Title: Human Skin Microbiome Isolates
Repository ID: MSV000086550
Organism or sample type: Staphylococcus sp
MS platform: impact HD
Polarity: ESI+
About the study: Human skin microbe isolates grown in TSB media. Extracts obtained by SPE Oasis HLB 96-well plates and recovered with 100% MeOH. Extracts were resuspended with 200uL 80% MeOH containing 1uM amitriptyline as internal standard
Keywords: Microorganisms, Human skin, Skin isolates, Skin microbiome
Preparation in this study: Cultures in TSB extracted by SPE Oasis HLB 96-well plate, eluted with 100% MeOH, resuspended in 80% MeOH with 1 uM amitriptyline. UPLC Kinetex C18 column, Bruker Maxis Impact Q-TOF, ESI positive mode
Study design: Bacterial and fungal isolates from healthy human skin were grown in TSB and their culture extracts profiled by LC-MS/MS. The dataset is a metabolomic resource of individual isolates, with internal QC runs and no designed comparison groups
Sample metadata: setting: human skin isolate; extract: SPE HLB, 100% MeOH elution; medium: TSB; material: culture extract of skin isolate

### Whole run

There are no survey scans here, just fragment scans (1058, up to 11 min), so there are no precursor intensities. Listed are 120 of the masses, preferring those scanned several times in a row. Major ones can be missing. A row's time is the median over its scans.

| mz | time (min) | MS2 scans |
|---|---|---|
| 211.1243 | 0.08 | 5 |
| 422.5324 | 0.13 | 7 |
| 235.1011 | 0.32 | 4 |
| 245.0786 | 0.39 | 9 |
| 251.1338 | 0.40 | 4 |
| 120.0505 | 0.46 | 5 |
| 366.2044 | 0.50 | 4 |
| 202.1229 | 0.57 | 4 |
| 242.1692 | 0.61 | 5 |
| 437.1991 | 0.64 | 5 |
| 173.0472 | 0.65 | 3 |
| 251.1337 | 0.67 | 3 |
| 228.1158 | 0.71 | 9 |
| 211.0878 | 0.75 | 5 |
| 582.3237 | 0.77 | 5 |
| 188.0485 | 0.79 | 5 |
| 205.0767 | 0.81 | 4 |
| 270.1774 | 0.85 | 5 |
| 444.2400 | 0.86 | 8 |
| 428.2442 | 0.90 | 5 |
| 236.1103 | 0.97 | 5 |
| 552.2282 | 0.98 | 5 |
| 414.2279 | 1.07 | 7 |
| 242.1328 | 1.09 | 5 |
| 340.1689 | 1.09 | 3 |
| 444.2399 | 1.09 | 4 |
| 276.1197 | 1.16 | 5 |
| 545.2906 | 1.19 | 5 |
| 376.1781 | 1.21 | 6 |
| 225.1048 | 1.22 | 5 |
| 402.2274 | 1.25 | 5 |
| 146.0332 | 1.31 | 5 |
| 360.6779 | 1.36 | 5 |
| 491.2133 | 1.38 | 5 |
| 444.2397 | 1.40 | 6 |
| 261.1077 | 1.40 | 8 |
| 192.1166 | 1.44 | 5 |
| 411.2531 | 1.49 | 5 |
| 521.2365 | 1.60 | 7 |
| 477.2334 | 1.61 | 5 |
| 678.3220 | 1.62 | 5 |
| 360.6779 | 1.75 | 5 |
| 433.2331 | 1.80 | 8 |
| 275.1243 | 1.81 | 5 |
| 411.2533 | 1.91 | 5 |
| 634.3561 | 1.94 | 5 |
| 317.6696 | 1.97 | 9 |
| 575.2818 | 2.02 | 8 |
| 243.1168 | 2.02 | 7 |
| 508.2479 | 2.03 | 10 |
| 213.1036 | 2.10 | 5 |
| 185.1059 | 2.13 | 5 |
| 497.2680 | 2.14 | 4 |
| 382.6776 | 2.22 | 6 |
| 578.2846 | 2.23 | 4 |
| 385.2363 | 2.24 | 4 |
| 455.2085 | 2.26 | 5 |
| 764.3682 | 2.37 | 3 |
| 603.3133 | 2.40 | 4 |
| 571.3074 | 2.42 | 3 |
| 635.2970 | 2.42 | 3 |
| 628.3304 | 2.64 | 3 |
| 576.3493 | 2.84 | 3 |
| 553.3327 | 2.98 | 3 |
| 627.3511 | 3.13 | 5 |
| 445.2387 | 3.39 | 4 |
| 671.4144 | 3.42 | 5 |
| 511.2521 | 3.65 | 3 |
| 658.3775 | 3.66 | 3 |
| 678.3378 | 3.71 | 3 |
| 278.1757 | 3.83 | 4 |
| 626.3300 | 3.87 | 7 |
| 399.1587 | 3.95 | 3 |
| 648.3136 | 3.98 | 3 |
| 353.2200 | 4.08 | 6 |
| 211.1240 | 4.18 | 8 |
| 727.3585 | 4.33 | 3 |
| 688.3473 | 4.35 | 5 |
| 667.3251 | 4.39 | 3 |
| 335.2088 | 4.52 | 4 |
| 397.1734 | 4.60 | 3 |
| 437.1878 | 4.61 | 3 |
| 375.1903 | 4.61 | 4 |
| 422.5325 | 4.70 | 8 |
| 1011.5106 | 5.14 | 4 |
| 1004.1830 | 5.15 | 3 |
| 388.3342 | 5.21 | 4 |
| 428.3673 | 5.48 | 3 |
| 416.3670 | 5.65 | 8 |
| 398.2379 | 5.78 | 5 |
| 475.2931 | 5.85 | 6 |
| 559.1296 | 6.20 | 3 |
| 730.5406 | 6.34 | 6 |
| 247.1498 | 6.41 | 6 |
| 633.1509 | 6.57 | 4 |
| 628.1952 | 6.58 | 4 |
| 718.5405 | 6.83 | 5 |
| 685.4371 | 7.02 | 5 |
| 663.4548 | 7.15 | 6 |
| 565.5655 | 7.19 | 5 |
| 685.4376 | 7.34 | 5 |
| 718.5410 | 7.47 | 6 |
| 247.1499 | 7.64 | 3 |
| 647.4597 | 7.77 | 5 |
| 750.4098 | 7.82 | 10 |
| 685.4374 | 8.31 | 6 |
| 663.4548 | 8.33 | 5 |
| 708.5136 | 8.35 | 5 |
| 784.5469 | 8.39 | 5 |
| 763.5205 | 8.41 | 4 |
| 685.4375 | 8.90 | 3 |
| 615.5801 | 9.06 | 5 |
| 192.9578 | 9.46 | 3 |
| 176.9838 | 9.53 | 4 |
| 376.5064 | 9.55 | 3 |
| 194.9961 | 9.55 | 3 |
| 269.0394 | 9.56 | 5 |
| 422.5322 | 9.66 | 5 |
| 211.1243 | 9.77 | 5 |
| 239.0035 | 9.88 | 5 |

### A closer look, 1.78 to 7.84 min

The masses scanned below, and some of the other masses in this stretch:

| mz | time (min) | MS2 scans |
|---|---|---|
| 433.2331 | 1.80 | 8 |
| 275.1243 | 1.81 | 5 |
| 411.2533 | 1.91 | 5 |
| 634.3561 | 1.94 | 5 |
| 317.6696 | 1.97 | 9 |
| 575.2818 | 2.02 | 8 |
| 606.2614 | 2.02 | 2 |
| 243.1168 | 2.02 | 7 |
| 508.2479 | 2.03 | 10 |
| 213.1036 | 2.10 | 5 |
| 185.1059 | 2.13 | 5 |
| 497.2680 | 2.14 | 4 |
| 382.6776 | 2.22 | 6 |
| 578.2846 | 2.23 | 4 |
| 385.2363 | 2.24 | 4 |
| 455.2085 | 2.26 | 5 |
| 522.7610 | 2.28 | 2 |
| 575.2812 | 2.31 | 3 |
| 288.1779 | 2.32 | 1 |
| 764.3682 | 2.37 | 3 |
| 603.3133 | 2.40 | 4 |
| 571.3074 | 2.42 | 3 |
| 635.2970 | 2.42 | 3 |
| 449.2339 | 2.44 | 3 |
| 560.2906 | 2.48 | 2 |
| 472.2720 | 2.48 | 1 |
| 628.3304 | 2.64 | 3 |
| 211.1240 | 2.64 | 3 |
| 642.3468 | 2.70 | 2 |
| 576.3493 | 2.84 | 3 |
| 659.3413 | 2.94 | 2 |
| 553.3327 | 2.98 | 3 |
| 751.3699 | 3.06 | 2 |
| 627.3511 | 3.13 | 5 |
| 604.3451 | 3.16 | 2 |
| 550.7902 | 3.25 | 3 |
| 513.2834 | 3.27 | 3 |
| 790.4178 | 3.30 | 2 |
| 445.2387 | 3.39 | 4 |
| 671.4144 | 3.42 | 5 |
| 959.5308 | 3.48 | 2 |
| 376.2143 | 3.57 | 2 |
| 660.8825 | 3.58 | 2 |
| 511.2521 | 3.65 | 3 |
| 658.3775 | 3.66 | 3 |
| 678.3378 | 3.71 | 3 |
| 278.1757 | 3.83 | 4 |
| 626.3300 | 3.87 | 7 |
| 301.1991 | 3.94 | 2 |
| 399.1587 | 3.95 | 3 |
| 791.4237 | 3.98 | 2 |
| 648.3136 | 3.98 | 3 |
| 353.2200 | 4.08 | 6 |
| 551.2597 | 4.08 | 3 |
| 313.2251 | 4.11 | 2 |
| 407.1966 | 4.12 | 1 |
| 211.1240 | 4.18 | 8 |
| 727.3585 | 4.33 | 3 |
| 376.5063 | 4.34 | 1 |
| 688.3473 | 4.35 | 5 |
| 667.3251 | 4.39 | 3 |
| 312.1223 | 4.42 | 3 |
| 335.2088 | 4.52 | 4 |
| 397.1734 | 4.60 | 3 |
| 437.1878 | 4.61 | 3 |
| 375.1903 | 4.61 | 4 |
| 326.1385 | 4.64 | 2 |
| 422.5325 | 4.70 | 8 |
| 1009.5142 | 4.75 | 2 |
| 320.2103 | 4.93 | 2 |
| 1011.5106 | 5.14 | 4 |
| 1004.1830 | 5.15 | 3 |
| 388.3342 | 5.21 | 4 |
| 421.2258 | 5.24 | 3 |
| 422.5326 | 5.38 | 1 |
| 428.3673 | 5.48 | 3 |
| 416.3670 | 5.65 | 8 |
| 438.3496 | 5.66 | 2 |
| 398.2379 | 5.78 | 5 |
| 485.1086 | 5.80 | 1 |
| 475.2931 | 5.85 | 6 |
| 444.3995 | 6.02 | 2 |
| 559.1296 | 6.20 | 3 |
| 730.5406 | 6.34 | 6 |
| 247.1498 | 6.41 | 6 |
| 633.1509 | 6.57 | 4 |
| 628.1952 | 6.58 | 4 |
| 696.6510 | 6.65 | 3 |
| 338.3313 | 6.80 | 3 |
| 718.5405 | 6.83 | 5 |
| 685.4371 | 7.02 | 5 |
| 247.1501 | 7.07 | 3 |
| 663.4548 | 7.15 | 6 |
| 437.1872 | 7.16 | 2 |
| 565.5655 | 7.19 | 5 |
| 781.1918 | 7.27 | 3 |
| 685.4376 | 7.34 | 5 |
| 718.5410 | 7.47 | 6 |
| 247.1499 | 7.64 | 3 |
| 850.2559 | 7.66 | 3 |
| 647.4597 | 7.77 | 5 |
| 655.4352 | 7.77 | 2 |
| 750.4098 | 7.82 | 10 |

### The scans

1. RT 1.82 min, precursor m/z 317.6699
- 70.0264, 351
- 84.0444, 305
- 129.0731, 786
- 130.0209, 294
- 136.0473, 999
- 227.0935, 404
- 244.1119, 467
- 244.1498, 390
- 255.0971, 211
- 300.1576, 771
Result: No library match. No formula scored well. Low-mass fragments fit 84.0444 C4H6NO+.

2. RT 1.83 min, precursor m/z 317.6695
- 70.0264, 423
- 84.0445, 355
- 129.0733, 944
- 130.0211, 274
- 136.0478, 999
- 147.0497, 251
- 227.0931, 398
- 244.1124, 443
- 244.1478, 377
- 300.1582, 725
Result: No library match. No formula scored well. Low-mass fragments fit 84.0445 C4H6NO+.

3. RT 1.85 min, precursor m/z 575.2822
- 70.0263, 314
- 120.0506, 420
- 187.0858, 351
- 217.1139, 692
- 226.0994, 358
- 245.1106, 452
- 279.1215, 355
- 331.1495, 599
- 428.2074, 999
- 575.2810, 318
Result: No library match. No formula scored well.

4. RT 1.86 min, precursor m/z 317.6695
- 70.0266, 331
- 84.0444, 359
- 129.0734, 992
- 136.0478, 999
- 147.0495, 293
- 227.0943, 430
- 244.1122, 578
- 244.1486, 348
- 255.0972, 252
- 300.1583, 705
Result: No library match. No formula scored well. Low-mass fragments fit 84.0444 C4H6NO+.

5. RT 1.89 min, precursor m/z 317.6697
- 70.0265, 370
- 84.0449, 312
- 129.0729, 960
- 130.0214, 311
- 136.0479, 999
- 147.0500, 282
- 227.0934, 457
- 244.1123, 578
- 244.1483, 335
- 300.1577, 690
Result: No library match. No formula scored well. Low-mass fragments fit 84.0449 C4H6NO+.

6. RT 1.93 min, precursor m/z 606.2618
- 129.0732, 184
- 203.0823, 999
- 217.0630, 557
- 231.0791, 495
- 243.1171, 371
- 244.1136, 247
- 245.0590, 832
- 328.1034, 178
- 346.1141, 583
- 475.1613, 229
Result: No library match. Candidate ion formulas, none certain: C31H39F3N3O4S+ 0.35.

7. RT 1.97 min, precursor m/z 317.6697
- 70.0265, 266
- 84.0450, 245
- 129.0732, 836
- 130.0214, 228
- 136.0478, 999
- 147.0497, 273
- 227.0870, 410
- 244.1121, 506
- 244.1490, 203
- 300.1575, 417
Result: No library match. No formula scored well.

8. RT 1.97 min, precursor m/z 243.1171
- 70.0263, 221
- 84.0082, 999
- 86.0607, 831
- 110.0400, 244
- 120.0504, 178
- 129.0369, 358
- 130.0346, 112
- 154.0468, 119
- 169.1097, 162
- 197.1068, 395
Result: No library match. No formula scored well. Low-mass fragments fit 84.0082 C3H2NO2+.

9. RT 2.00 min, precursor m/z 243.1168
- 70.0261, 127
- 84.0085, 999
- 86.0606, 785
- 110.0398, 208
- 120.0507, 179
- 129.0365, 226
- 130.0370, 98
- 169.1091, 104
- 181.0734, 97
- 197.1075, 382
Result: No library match. No formula scored well. Low-mass fragments fit 84.0085 C3H2NO2+.

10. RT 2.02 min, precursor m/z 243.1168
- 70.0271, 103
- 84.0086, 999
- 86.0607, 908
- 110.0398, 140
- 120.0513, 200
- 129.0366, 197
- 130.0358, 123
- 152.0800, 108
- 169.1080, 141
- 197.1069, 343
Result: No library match. No formula scored well. Low-mass fragments fit 84.0086 C3H2NO2+.

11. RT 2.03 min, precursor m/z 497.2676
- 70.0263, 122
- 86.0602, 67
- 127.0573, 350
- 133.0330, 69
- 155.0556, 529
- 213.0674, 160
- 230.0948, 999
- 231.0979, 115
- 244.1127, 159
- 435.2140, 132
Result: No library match. No formula scored well. Low-mass fragments fit 86.0602 C4H8NO+.

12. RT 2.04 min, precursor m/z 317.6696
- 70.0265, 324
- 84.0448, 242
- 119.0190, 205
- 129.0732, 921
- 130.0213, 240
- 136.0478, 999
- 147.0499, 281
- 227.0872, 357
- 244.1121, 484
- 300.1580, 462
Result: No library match. No formula scored well. Low-mass fragments fit 84.0448 C4H6NO+.

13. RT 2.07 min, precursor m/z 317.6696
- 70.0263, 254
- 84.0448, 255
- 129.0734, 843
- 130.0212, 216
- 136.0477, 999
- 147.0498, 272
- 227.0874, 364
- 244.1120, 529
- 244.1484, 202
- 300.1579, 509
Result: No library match. No formula scored well. Low-mass fragments fit 84.0448 C4H6NO+.

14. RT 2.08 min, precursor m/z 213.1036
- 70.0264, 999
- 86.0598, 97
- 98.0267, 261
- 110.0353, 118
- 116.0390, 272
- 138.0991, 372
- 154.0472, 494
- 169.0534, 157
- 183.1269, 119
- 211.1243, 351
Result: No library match. No formula scored well. Low-mass fragments fit 86.0598 C4H8NO+.

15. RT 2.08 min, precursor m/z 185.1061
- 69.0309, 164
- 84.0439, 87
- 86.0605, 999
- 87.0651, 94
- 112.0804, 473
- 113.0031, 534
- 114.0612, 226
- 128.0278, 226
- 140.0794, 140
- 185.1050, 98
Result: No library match. No formula scored well.

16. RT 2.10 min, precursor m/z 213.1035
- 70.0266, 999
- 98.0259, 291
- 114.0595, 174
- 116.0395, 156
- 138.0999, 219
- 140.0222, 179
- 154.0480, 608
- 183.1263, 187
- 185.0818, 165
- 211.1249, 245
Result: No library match. No formula scored well.

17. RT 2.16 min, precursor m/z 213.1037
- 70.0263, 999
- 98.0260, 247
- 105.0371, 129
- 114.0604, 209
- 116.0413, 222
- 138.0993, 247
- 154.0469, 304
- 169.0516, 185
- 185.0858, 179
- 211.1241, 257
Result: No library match. No formula scored well.

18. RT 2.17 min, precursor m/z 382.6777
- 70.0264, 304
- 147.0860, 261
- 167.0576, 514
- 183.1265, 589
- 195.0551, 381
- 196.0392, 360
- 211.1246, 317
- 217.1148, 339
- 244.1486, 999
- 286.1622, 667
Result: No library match. No formula scored well.

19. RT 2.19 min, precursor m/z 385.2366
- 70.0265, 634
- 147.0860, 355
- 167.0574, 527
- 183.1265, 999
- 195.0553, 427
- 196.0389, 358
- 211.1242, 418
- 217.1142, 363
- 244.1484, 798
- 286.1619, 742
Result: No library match. No formula scored well.

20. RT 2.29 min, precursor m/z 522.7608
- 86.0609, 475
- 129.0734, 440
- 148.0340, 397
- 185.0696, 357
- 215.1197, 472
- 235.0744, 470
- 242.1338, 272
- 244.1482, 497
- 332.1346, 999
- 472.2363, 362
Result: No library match. No formula scored well.

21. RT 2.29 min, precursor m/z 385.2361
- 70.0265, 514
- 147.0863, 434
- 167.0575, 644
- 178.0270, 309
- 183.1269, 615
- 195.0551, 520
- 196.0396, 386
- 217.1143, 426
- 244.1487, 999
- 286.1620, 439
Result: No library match. No formula scored well.

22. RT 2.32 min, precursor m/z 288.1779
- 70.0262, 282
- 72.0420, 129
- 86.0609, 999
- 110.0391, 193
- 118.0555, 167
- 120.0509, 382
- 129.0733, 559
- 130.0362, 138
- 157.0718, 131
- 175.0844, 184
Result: Probably not a sample metabolite as such: magnesium adduct ion, MgC11H26N3O4+.

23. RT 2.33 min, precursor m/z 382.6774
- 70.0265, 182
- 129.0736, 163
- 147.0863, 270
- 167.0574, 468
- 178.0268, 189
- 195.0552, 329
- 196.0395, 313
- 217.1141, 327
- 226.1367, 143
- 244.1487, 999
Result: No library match. No formula scored well.

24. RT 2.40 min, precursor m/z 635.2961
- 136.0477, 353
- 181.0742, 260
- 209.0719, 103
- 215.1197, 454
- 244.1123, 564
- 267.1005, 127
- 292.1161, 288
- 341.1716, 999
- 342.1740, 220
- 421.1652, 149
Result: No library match. No formula scored well.

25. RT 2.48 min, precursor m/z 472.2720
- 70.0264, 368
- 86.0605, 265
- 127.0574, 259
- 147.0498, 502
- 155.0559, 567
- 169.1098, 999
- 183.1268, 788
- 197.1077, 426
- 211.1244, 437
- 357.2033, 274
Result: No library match. No formula scored well. Low-mass fragments fit 86.0605 C4H8NO+.

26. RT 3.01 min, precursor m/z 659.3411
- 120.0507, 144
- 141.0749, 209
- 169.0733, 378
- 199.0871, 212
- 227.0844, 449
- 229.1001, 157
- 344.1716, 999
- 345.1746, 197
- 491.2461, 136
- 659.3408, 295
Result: Tentative composition C32H47N6O9+. This spectrum alone may not be enough to confirm it.
Assigned peaks: m/z 659.3408 C32H47N6O9+ (precursor); m/z 491.2461 C19H35N6O9+; m/z 199.0871 C12H11N2O+; m/z 169.0733 C8H11NO3+•
Candidates for C32H46N6O9 [M+H]+, with the chance of each: CC(N)C(=O)N1CCCC1C(=O)NC(Cc1ccccc1)C(=O)N1CCCC1C(=O)NC(CCC(=O)O)C(=O)NC(C(=O)O)C(C)C (in silico) 0.15; none of these 0.85

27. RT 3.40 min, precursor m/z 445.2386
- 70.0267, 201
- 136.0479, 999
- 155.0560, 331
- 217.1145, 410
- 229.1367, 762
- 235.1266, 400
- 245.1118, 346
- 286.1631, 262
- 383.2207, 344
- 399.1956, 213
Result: Probably not a sample metabolite as such: magnesium adduct ion, MgC17H38N2O8Na+.

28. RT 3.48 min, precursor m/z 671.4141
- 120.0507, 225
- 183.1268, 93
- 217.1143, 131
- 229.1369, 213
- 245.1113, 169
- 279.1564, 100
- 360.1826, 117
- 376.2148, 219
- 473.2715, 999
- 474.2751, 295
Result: Tentative composition C35H55N6O7+. This spectrum alone may not be enough to confirm it.
Assigned peaks: m/z 473.2715 C20H37N6O7+; m/z 376.2148 C24H28N2O2+•; m/z 360.1826 C21H22N5O+; m/z 279.1564 C12H19N6O2+; m/z 245.1113 C8H15N5O4+•

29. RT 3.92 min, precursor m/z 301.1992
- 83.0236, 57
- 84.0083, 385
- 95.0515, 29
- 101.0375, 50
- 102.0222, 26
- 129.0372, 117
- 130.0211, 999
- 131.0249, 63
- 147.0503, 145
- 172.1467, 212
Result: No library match. No formula scored well. Low-mass fragments fit 84.0083 C3H2NO2+, 83.0236 C3H3N2O+.

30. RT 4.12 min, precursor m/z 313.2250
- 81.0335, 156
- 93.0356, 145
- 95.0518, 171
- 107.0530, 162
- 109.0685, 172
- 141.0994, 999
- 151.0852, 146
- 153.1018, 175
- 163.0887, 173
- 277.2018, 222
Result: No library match. No formula scored well. Low-mass fragments fit 153.1018 C8H13N2O+, 81.0335 C5H5O+.

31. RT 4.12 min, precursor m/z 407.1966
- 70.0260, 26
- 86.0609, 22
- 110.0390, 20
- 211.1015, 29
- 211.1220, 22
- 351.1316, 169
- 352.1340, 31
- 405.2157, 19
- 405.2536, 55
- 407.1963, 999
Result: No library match. No formula scored well.

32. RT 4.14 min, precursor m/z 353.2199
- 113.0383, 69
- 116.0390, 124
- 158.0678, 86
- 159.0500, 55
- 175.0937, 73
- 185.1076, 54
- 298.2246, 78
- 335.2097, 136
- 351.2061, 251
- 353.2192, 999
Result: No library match. No formula scored well. Precursor loses H2O to 335.2097. Low-mass fragments fit 113.0383 C9H5+.

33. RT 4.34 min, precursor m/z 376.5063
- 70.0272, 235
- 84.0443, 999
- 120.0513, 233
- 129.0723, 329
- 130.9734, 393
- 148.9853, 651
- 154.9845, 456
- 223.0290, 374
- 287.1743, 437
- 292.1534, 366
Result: Reads as inorganic or metal-containing ion. A better scan would help confirm this.

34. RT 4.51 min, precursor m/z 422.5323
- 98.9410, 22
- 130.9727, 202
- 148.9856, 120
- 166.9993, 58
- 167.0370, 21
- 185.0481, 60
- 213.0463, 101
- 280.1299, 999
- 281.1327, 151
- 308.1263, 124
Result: Reads as inorganic or metal-containing ion. A better scan would help confirm this.

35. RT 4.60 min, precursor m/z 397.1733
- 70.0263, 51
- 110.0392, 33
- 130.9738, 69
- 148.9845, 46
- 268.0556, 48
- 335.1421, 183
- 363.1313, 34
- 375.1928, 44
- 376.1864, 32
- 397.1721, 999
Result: Tentative composition C20H26N2NaO5+. A better scan would help confirm this.

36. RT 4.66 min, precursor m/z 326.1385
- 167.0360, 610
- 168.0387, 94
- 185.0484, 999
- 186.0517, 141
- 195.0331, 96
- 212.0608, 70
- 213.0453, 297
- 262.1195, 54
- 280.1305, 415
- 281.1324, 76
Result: Ion C19H20NO4+, likely [M+H]+ of C19H19NO4; structure open.

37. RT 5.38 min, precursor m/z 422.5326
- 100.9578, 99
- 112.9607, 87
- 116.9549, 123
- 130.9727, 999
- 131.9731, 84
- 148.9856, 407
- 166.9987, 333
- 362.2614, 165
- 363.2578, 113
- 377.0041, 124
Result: Reads as inorganic or metal-containing ion. A better scan would help confirm this.

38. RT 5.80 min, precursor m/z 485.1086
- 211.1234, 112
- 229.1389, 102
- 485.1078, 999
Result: Reads as siloxane background ion. A better scan would help confirm this.

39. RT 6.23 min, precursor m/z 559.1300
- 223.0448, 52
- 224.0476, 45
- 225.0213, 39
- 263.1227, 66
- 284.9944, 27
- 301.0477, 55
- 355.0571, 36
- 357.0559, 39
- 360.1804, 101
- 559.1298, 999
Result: Tentative composition C26H25ClN6NaO3S+. A better scan would help confirm this.
Candidates for C26H25ClN6O3S [M+Na]+, with the chance of each: N#CCCN(C1CCCC1)S(=O)(=O)c1ccc(Nc2ncc3c(n2)-c2ccc(Cl)cc2NC(=O)C3)cc1 0.08; [C-]#[N+]CCN(C1CCCC1)S(=O)(=O)c1ccc(Nc2ncc3c(n2)-c2ccc(Cl)cc2NC(=O)C3)cc1 0.03; none of these 0.89

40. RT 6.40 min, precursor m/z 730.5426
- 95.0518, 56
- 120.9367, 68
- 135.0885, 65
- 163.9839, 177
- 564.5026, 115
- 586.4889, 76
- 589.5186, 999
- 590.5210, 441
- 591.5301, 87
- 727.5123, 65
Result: phosphatidylethanolamine; PE 35:2; C40H76NO8P; [M+H]+. Only the total of carbons and double bonds is known.
Assigned peaks: m/z 589.5186 C38H69O4+

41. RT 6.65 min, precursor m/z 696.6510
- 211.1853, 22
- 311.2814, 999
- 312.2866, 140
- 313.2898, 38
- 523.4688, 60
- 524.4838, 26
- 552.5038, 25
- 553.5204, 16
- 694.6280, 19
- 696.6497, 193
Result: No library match. Candidate ion formulas, none certain: C43H86NO5+ 0.70. The first would be C43H82O5 as [M+NH4]+.

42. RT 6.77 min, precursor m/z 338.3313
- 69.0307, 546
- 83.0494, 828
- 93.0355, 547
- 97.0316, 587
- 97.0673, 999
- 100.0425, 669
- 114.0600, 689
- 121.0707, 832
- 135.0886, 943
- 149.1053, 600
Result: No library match. No formula scored well. Low-mass fragments fit 83.0494 C5H7O+.

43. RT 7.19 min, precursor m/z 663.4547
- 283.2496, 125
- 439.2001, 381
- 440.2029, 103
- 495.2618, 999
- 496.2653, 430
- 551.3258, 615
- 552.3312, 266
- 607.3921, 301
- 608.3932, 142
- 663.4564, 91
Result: Composition C42H64O4P+; not identified further. A better scan would help confirm this.

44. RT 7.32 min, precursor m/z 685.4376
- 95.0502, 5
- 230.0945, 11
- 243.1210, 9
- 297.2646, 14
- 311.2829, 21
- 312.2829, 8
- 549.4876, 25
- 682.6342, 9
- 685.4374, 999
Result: Tentative composition C37H67O7P2+. A better scan would help confirm this.

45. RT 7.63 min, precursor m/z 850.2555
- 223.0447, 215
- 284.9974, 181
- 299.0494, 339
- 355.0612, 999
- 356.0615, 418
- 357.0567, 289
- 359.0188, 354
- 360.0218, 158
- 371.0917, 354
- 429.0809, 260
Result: Tentative composition C42H44NO18+. This ion alone may not settle the call.
Assigned peaks: m/z 429.0809 C21H17O10+; m/z 371.0917 C23H15O5+; m/z 356.0615 C14H14NO10+; m/z 223.0447 C7H11O8+

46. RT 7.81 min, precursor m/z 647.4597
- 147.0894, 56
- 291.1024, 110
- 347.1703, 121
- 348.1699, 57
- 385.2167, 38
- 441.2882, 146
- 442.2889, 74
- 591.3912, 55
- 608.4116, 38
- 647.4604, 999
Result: Composition C42H64O3P+; not identified further. A better scan would help confirm this.

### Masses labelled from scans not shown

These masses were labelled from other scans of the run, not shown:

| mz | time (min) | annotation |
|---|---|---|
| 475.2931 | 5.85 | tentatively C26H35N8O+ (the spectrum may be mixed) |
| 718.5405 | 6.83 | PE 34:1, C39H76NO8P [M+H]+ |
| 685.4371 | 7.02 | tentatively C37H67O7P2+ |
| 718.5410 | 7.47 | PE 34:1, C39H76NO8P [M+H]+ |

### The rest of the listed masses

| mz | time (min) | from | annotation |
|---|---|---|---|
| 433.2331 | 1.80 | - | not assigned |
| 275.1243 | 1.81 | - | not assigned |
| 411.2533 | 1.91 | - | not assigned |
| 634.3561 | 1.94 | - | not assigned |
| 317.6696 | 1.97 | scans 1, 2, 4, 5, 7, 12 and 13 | not assigned |
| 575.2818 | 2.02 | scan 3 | not assigned |
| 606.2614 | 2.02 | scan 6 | not assigned |
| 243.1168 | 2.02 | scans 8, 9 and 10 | not assigned |
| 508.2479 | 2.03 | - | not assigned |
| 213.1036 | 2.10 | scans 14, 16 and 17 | not assigned |
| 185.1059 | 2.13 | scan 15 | not assigned |
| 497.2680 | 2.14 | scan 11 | not assigned |
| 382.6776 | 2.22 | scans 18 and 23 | not assigned |
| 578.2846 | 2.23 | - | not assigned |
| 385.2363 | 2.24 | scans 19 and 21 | not assigned |
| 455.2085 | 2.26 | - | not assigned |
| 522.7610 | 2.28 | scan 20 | not assigned |
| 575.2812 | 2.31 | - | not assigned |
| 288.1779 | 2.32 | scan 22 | probably a magnesium adduct ion |
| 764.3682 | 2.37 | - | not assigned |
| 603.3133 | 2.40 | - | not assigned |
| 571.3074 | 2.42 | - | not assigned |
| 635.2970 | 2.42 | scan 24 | not assigned |
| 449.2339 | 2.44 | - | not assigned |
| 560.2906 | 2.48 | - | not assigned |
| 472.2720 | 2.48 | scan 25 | not assigned |
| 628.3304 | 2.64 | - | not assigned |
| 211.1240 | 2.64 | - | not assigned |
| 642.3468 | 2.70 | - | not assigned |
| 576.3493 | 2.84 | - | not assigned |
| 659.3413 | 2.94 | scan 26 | tentatively C32H47N6O9+ |
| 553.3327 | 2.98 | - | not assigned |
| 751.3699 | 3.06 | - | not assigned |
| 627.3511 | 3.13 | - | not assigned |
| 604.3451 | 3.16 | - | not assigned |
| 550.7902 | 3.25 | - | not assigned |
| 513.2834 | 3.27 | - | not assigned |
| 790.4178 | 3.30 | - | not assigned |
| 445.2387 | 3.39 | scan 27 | probably a magnesium adduct ion |
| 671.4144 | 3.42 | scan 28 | tentatively C35H55N6O7+ |
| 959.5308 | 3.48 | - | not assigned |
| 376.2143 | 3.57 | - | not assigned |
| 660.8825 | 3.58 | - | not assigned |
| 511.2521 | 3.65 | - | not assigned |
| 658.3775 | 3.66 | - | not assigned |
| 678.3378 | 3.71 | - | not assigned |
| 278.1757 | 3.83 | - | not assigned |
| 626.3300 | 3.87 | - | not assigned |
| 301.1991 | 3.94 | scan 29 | not assigned |
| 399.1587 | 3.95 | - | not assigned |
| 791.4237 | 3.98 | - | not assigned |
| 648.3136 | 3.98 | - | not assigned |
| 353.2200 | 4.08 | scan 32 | not assigned |
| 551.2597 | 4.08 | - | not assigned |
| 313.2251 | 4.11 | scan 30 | not assigned |
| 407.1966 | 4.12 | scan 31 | not assigned |
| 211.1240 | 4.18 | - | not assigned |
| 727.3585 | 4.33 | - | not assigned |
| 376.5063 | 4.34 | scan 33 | probably an inorganic or metal-containing ion |
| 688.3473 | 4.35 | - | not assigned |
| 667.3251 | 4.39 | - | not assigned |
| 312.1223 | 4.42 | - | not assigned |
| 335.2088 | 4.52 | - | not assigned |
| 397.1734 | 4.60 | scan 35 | tentatively C20H26N2NaO5+ |
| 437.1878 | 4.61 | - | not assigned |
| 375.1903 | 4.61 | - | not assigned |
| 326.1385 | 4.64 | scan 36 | probably C19H19NO4 [M+H]+ |
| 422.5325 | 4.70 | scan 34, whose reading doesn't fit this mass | not assigned |
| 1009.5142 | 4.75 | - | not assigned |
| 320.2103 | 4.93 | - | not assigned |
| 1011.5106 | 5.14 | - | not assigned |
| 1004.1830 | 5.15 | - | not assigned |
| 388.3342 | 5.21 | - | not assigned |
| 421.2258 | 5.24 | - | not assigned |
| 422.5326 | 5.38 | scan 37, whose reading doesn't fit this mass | not assigned |
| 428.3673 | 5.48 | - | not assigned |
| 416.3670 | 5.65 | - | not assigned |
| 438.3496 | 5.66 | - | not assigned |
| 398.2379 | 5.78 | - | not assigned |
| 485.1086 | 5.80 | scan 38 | probably a siloxane background ion |
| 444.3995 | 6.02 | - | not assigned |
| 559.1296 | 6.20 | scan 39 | tentatively C26H25ClN6NaO3S+ |
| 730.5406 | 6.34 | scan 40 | PE 35:2, C40H76NO8P [M+H]+ |
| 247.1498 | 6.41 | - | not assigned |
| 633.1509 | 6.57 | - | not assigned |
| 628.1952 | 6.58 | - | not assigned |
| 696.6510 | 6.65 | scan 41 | not assigned |
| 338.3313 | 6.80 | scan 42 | not assigned |
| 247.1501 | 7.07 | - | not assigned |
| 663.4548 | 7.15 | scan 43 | probably C42H64O4P+ |
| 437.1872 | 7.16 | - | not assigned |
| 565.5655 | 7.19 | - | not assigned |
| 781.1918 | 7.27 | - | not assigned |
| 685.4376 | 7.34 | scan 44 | tentatively C37H67O7P2+ |
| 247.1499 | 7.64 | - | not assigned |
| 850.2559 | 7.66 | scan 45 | tentatively C42H44NO18+ |
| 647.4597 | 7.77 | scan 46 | probably C42H64O3P+ |
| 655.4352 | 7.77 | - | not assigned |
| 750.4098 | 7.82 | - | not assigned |